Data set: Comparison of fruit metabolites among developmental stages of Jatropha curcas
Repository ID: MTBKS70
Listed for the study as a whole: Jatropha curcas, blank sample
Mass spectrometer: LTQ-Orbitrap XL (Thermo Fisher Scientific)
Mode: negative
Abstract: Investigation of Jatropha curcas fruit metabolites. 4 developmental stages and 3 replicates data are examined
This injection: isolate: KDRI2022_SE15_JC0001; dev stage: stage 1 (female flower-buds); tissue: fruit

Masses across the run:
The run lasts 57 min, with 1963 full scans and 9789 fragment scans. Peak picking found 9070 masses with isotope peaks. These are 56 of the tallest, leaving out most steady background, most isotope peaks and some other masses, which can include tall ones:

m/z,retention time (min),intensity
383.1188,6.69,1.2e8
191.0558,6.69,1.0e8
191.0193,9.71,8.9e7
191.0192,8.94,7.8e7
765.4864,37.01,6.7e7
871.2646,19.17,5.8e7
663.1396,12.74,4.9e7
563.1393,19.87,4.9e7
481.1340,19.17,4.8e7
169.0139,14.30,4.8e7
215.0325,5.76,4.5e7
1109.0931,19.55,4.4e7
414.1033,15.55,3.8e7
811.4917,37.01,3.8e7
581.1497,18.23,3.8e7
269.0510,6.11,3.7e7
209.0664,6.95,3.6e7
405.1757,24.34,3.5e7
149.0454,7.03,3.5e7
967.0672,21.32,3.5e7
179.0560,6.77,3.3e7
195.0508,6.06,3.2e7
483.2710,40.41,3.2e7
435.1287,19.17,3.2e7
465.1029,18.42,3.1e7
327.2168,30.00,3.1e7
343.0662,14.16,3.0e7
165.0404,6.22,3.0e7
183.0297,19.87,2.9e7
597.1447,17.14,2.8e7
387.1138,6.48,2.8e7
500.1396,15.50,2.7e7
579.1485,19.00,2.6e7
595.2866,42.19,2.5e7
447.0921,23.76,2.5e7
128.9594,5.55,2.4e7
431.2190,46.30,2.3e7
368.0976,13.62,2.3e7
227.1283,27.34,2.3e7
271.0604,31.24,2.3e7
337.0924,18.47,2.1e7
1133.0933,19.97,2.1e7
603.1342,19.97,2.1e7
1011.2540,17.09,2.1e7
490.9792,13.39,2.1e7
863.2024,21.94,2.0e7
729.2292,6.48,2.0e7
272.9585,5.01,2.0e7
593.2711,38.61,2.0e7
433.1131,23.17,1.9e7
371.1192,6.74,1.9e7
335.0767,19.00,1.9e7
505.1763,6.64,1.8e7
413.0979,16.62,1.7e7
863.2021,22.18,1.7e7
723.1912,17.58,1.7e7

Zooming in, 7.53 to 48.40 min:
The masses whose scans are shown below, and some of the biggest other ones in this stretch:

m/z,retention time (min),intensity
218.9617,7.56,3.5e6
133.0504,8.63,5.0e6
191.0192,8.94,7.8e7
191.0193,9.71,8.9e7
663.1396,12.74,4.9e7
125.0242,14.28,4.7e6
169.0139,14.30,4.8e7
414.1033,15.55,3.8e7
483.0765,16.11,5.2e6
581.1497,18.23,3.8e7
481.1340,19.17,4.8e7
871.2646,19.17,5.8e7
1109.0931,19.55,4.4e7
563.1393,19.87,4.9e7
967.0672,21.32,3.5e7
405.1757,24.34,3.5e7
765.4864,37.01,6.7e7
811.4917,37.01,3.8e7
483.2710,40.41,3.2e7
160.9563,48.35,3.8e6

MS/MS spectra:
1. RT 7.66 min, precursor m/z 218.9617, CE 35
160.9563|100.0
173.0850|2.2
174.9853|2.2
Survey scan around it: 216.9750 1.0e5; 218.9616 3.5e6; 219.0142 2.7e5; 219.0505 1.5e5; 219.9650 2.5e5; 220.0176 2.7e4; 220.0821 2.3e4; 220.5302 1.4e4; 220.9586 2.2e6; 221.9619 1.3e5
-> Likely formula C8H6Cl2O3 ([M-H]-, ion C8H5Cl2O3-). (p = 0.94).
Chance of each structure for C8H6Cl2O3 [M-H]-: 2,4-Dichlorophenoxyacetic acid, O=C(O)COc1ccc(Cl)cc1Cl: 0.32; 3,4-dichlorophenoxyacetic acid, O=C(O)COc1ccc(Cl)c(Cl)c1: 0.17; 2,6-Dichlorophenoxyacetic acid, O=C(O)COc1c(Cl)cccc1Cl: 0.04; none of these: 0.47

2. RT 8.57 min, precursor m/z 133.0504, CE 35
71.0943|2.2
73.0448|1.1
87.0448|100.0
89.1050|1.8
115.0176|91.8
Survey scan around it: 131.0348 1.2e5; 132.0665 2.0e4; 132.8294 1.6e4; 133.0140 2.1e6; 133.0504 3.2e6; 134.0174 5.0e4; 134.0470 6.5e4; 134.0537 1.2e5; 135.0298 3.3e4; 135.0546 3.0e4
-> Composition C5H9O4-; not identified further. (p = 0.94)

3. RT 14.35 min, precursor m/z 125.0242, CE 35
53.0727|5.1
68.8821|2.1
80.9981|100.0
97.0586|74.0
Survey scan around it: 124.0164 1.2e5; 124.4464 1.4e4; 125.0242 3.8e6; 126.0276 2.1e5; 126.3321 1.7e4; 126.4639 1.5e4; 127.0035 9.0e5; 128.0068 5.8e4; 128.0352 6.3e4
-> Composition C6H5O3-; not identified further. (p = 1.00)

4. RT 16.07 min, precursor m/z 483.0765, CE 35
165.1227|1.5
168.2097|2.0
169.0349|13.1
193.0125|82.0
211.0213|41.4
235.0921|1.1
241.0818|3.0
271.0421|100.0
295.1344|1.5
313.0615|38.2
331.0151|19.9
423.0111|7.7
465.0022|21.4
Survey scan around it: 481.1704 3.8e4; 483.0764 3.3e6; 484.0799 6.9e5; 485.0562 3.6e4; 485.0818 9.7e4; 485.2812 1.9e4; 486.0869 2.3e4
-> [M-H]- of C20H20O14: O=C(OCC1OC(OC(=O)c2cc(O)c(O)c(O)c2)C(O)C(O)C1O)c1cc(O)c(O)c(O)c1, or an isomer much like it. (p = 0.99).
Chance of each structure for C20H20O14 [M-H]-: O=C(OCC1OC(OC(=O)c2cc(O)c(O)c(O)c2)C(O)C(O)C1O)c1cc(O)c(O)c(O)c1: 0.44; O=C(c1cc(O)c(O)c(O)c1)C1(O)C(O)OC(CO)C(O)C1(O)C(=O)c1cc(O)c(O)c(O)c1: 0.04; none of these: 0.52

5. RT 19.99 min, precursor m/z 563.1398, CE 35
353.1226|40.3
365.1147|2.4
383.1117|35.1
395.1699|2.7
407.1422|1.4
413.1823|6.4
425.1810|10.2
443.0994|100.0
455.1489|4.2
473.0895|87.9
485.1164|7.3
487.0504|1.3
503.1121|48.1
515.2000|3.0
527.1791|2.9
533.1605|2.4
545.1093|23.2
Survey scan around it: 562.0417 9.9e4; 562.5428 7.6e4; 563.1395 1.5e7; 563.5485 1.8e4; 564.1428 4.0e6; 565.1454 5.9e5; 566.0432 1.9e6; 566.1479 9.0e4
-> Composition C26H27O14-; not identified further. (p = 0.96)

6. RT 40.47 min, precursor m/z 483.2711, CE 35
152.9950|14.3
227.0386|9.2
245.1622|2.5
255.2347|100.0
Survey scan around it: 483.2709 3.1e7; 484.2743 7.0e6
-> Likely formula C22H45O9P ([M-H]-, ion C22H44O9P-). (p = 0.99) Class: Glycerophospholipids.

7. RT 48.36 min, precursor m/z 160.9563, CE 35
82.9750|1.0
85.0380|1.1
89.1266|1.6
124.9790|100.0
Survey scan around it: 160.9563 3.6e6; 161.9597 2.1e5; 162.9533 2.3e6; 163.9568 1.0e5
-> Composition C6H3Cl2O-; not identified further. Possibly formed in the source. (p = 0.94)

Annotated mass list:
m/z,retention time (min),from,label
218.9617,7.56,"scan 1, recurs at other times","probably C8H6Cl2O3 [M-H]- (perhaps background, or a peak's tail)"
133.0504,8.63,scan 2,C5H9O4-
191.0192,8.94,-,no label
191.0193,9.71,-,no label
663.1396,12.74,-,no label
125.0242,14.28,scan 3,C6H5O3-
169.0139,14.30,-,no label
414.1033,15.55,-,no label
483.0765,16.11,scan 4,"O=C(OCC1OC(OC(=O)c2cc(O)c(O)c(O)c2)C(O)C(O)C1O)c1cc(O)c(O)c(O)c1 or an isomer, C20H20O14 [M-H]-"
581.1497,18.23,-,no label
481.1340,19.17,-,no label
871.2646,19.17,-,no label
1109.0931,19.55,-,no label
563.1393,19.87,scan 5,C26H27O14-
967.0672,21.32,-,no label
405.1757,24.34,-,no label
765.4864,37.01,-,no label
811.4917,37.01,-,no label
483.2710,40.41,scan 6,probably C22H45O9P [M-H]-
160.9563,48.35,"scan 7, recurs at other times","probably C6H3Cl2O- (perhaps background, or a peak's tail)"